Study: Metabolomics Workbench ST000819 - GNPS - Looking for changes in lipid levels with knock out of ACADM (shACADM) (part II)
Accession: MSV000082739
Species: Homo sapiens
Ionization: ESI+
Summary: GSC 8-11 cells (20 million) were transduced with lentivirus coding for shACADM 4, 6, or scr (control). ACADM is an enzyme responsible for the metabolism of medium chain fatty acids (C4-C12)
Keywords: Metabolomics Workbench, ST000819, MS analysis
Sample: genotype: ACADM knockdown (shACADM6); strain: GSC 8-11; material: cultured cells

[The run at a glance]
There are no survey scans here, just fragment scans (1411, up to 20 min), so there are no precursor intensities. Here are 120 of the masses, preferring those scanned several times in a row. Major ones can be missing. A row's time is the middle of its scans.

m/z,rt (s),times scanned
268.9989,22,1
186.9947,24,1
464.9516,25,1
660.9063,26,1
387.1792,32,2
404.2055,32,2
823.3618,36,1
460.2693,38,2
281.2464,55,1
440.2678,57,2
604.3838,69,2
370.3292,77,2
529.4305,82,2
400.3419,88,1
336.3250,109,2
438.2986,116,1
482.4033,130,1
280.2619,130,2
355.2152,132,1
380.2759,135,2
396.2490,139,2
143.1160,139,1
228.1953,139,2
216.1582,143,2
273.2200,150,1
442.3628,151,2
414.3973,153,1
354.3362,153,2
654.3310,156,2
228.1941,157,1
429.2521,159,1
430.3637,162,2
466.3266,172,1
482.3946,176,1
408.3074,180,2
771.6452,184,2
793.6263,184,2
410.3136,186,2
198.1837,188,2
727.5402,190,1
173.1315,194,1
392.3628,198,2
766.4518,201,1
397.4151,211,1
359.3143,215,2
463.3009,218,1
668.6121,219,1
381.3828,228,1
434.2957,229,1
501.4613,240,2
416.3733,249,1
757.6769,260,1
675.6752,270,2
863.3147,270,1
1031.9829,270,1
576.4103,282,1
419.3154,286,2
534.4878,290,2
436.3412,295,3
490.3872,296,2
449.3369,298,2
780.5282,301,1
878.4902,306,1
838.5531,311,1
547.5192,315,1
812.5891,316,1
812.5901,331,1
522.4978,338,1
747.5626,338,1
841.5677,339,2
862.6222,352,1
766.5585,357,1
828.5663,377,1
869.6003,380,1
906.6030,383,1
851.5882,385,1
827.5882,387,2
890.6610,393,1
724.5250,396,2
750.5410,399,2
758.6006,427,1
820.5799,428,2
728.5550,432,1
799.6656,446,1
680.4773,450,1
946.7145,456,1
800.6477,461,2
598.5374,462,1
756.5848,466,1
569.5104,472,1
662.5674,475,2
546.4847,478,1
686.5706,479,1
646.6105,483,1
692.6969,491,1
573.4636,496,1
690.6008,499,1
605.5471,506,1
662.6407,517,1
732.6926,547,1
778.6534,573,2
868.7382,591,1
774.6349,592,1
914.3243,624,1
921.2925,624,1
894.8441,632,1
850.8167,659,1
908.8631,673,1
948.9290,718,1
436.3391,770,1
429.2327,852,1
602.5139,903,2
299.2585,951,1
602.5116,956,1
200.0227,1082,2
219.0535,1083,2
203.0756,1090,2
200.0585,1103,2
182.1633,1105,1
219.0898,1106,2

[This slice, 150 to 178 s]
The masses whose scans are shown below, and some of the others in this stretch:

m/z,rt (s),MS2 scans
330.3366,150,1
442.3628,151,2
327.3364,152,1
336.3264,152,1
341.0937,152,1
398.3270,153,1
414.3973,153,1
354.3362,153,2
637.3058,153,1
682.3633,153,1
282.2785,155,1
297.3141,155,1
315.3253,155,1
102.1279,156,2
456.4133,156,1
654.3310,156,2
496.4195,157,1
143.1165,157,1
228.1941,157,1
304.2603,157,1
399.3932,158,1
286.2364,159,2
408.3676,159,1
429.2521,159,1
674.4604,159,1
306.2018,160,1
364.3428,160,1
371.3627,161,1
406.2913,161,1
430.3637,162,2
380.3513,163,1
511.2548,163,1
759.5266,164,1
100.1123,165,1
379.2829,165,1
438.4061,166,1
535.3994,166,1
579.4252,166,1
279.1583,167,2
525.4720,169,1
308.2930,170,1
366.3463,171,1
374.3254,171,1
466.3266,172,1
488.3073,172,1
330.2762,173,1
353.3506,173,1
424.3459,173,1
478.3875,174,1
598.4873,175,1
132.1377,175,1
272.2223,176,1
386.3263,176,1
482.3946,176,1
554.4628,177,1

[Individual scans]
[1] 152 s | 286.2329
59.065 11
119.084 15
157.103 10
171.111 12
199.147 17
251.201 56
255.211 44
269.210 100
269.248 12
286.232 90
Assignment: Not annotated.

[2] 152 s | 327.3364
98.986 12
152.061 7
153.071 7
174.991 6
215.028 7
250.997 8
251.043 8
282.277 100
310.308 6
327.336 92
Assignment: Ion C20H43N2O+, likely [M+H]+ of C20H42N2O; structure open.
Annotated peaks: 327.336 precursor; 310.308 C20H40NO+ loss of NH3; 282.277 C18H36NO+ loss of C2H7N

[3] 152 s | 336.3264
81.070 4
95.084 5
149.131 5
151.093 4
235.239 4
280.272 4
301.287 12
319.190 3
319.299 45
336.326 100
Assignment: Tentative composition C22H42NO+.
Annotated peaks: 336.326 precursor; 319.299 C22H39O+ loss of NH3; 301.287 C22H37+ loss of H2O + NH3; 95.084 C7H11+; 81.070 C6H9+

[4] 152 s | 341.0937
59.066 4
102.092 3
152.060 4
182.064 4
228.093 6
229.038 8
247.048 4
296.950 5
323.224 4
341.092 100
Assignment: Ion C19H18O4P+, likely [M+H]+ of C19H17O4P; structure open.

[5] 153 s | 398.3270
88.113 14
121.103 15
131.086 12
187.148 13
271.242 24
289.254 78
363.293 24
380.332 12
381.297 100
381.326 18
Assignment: Ion C23H44NO4+, likely [M+NH4]+ of C23H40O4; structure open. A better scan would help confirm this.
Annotated peaks: 381.297 C23H41O4+ loss of NH3; 289.254 C20H33O+; 271.242 C20H31+; 187.148 C14H19+; 131.086 C10H11+

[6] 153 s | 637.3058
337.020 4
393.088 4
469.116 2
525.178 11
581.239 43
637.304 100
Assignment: Tentative composition C33H51O8P2+. This ion alone may not settle the call.
Annotated peaks: 637.304 precursor; 581.239 C29H43O8P2+ loss of C4H8; 525.178 C25H35O8P2+; 393.088 C15H23O8P2+

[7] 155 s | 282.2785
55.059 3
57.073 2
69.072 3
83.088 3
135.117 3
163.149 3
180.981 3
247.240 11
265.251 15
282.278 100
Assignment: Ion C18H36NO+, likely [M+H]+ of C18H35NO; structure open.
Annotated peaks: 282.278 precursor; 265.251 C18H33O+ loss of NH3; 247.240 C18H31+ loss of H2O + NH3; 135.117 C10H15+

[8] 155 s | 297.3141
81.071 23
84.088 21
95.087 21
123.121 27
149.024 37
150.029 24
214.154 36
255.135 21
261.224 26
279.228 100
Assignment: Tentative composition C20H41O+. This ion alone may not settle the call.

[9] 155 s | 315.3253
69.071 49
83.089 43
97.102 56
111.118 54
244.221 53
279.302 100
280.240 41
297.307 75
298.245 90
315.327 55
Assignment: Ion C20H43O2+, likely [M+H]+ of C20H42O2; structure open. Some main peaks are unassigned, so the spectrum may be mixed.

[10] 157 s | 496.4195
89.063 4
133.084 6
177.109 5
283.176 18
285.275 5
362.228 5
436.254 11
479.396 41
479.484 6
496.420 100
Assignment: Tentative composition C26H58NO7+. The call may need more than this one scan.
Candidates for C26H54O7 [M+NH4]+, with the chance of each: 3,6,9,12,15,18-Hexaoxadotriacontan-1-ol, CCCCCCCCCCCCCCOCCOCCOCCOCCOCCOCCO: 20%; something else: 80%
Annotated peaks: 496.420 precursor; 479.396 C26H55O7+ loss of NH3; 283.176 C12H27O7+

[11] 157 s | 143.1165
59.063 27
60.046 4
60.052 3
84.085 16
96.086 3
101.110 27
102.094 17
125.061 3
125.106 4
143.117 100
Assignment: Tentative composition C7H15N2O+. The call may need more than this one scan.

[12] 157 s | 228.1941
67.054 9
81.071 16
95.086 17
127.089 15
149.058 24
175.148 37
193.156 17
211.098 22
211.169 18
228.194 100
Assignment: The ion is C13H26NO2+.

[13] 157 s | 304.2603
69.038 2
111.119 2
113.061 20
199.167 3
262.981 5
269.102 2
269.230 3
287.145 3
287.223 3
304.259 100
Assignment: Comes out with scan 7, and together they fit one molecule, C18H35NO, as [M+H]+ there and [M+Na]+ here. The ion is then C18H35NNaO+.

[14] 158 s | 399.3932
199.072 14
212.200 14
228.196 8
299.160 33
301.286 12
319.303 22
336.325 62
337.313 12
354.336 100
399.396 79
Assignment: Neutral losses: C2H7N to 354.336.

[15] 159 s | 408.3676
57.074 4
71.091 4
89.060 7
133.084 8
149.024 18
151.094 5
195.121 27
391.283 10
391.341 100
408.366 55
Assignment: Neutral losses: NH3 to 391.341. Low-mass fragments fit 89.060 C4H9O2+.

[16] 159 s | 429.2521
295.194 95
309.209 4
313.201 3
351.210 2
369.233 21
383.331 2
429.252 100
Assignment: Neutral losses: C2H4O2 to 369.233. Formula candidates: C20H37N4O4S+, score 0.12.

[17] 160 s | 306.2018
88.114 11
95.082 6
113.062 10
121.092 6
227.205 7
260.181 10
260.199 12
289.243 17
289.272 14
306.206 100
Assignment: Neutral losses: CH2O2 to 260.199.

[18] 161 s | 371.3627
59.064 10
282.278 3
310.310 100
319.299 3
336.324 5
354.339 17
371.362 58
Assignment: Ion C22H47N2O2+, likely [M+H]+ of C22H46N2O2; structure open. A better scan would help confirm this.
Candidates for C22H46N2O2 [M+H]+, with the chance of each: N-[2-(2-hydroxyethylamino)ethyl]octadecanamide, CCCCCCCCCCCCCCCCCC(=O)NCCNCCO: 35%; N-(2-aminoethyl)-N-(2-hydroxyethyl)octadecanamide, CCCCCCCCCCCCCCCCCC(=O)N(CCN)CCO: 13%; something else: 52%
Annotated peaks: 371.362 precursor; 336.324 C22H42NO+ loss of H2O + NH3; 310.310 C20H40NO+ loss of C2H7NO

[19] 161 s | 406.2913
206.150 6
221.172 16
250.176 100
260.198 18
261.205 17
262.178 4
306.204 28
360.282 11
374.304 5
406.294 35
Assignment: Tentative composition C22H41NNaO4+.
Annotated peaks: 406.294 precursor; 306.204 C16H29NNaO3+; 261.205 C14H29O4+; 260.198 C15H27NNaO+; 250.176 C13H25NNaO2+; 206.150 C11H21NNaO+

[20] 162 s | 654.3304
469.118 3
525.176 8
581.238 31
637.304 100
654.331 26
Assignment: Tentatively CC(C)(C)c1ccc(OP2(=O)OCC3(CO2)COP(=O)(Oc2ccc(C(C)(C)C)cc2C(C)(C)C)OC3)c(C(C)(C)C)c1 (C33H50O8P2, [M+NH4]+). A better scan would help confirm this.
Candidates for C33H50O8P2 [M+NH4]+, with the chance of each: CC(C)(C)c1ccc(OP2(=O)OCC3(CO2)COP(=O)(Oc2ccc(C(C)(C)C)cc2C(C)(C)C)OC3)c(C(C)(C)C)c1: 58%; something else: 42%
Annotated peaks: 654.331 precursor; 637.304 C33H51O8P2+ loss of NH3; 581.238 C29H43O8P2+ loss of C4H11N; 525.176 C25H35O8P2+

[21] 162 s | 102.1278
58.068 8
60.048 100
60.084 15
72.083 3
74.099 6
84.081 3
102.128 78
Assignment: Tentative composition C6H16N+. Some main peaks are unassigned, so the spectrum may be mixed.

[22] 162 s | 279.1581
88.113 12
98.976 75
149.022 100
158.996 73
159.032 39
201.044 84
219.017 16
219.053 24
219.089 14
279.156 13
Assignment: Likely calcium adduct ion: CaC10H27N2O4+.

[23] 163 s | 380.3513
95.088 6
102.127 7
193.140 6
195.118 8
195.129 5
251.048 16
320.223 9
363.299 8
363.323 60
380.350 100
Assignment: Tentative composition C24H46NO2+.
Annotated peaks: 380.350 precursor; 363.323 C24H43O2+ loss of NH3

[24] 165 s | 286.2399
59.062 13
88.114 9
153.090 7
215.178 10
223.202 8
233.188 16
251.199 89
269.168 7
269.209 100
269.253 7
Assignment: Tentative composition C16H32NO3+.
Annotated peaks: 269.209 C16H29O3+ loss of NH3; 251.199 C16H27O2+ loss of H2O + NH3; 233.188 C16H25O+ loss of 2 H2O + NH3; 215.178 C16H23+; 153.090 C9H13O2+

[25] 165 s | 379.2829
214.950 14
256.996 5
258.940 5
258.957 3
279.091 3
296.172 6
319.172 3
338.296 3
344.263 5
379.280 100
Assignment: Tentative composition C21H40NaO4+. This ion alone may not settle the call.

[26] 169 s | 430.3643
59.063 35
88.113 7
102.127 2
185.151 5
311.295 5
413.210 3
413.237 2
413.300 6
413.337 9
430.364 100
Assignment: Neutral losses: NH3 to 413.337. Low-mass fragments fit 102.127 C6H16N+, 88.113 C5H14N+.

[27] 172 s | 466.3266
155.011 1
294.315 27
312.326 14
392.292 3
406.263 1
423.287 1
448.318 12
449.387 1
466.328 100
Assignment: Ion C23H49NO6P+, likely [M+H]+ of C23H48NO6P; structure open.
Annotated peaks: 466.328 precursor; 448.318 C23H47NO5P+ loss of H2O; 423.287 C21H44O6P+ loss of C2H5N; 392.292 C20H43NO4P+ loss of C3H6O2; 312.326 C20H42NO+; 294.315 C20H40N+

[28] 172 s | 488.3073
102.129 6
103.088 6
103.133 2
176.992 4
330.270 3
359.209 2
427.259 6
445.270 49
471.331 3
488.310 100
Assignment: Elutes with scan 27, and together they fit one molecule, C23H48NO6P, as [M+H]+ there and [M+Na]+ here. Tentatively the lipid LPE O-18:1 (C23H48NO6P, [M+Na]+). A better scan would help confirm this.
Annotated peaks: 488.310 precursor; 445.270 C21H43NaO6P+ loss of C2H5N; 427.259 C21H41NaO5P+ loss of C2H7NO; 176.992 C3H7NaO5P+

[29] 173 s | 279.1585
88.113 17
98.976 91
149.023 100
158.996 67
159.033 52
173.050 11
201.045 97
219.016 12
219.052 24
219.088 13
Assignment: Likely calcium adduct ion: CaC10H27N2O4+.

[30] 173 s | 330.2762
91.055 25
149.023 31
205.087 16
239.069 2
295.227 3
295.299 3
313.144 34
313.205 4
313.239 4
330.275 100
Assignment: The ion is C20H37NNaO+. This ion alone may not settle the call.

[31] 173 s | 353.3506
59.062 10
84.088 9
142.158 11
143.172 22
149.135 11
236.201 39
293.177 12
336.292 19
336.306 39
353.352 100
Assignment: Low-mass fragments fit 142.158 C9H20N+.

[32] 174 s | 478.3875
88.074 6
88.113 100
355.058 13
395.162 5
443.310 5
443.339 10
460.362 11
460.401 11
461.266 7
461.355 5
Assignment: Low-mass fragments fit 88.113 C5H14N+. Formula candidates: C29H52NO4+, score 0.12.

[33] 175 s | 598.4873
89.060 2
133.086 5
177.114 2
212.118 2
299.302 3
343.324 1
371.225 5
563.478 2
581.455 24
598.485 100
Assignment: Low-mass fragments fit 133.086 C6H13O3+, 89.060 C4H9O2+. Often a marker: 133.086 (polyethylene glycol unit); isomers are possible.

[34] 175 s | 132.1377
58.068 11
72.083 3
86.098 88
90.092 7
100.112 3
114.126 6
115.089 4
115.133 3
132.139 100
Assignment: Tentative composition C7H18NO+. A better scan would help confirm this.

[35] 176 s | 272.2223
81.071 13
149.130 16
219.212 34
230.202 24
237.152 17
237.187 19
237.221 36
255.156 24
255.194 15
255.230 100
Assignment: Tentative composition C15H30NO3+. Some main peaks are unassigned, so the spectrum may be mixed.

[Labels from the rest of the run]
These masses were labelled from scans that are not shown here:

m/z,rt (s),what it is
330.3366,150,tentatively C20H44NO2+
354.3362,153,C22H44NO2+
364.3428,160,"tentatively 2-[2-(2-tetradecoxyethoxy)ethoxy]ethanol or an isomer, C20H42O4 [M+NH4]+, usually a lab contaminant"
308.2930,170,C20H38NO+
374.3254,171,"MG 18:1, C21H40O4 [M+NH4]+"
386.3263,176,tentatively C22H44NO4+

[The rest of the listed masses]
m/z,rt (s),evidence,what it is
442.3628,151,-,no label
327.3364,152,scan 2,probably C20H42N2O [M+H]+
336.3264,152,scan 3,tentatively C22H42NO+
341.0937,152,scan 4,probably C19H17O4P [M+H]+
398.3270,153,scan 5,probably C23H40O4 [M+NH4]+
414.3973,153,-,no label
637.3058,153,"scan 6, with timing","probably [M+H]+ of the molecule that gives 654.3310 (C33H50O8P2), usually a lab contaminant"
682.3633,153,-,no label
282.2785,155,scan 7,probably C18H35NO [M+H]+
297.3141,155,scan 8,tentatively C20H41O+
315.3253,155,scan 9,probably C20H42O2 [M+H]+ (the spectrum may be mixed)
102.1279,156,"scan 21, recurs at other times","tentatively C6H16N+ (the spectrum may be mixed) (perhaps background, or a peak's tail)"
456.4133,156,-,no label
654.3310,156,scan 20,"tentatively CC(C)(C)c1ccc(OP2(=O)OCC3(CO2)COP(=O)(Oc2ccc(C(C)(C)C)cc2C(C)(C)C)OC3)c(C(C)(C)C)c1, C33H50O8P2 [M+NH4]+, usually a lab contaminant"
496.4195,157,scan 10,tentatively C26H58NO7+
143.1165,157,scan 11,tentatively C7H15N2O+
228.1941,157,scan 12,probably C13H26NO2+
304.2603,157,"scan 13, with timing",probably [M+Na]+ of the molecule that gives 282.2785 (C18H35NO)
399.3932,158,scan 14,no label
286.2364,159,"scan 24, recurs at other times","tentatively C16H32NO3+ (perhaps background, or a peak's tail)"
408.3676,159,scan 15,no label
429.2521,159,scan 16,no label
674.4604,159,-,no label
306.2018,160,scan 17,no label
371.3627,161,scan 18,probably C22H46N2O2 [M+H]+
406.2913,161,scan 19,tentatively C22H41NNaO4+
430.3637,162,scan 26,no label
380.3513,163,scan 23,tentatively C24H46NO2+
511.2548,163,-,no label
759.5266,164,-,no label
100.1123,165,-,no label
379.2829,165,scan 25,tentatively C21H40NaO4+
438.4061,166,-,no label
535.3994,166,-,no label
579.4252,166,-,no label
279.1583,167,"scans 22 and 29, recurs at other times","probably a calcium adduct ion (perhaps background, or a peak's tail)"
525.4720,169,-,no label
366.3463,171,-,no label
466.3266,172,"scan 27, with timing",probably [M+H]+ of the molecule that gives 488.3073 (tentatively LPE O-18:1)
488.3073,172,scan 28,"tentatively LPE O-18:1, C23H48NO6P [M+Na]+"
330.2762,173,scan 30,probably C20H37NNaO+
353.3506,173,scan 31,no label
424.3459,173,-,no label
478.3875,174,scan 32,no label
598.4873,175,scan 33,no label
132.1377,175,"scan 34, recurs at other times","tentatively C7H18NO+ (perhaps background, or a peak's tail)"
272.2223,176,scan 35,tentatively C15H30NO3+ (the spectrum may be mixed)
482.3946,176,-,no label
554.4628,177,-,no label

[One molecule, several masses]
- At 155 s, 2 masses probably come from one molecule, C18H35NO: 282.2785 [M+H]+ and 304.2603 [M+Na]+.
- At 156 s, 2 masses probably come from one molecule, tentatively CC(C)(C)c1ccc(OP2(=O)OCC3(CO2)COP(=O)(Oc2ccc(C(C)(C)C)cc2C(C)(C)C)OC3)c(C(C)(C)C)c1 (C33H50O8P2), usually a lab contaminant: 654.3310 [M+NH4]+ and 637.3058 [M+H]+.
- At 172 s, 2 masses probably come from one molecule, tentatively LPE O-18:1 (C23H48NO6P): 488.3073 [M+Na]+ and 466.3266 [M+H]+.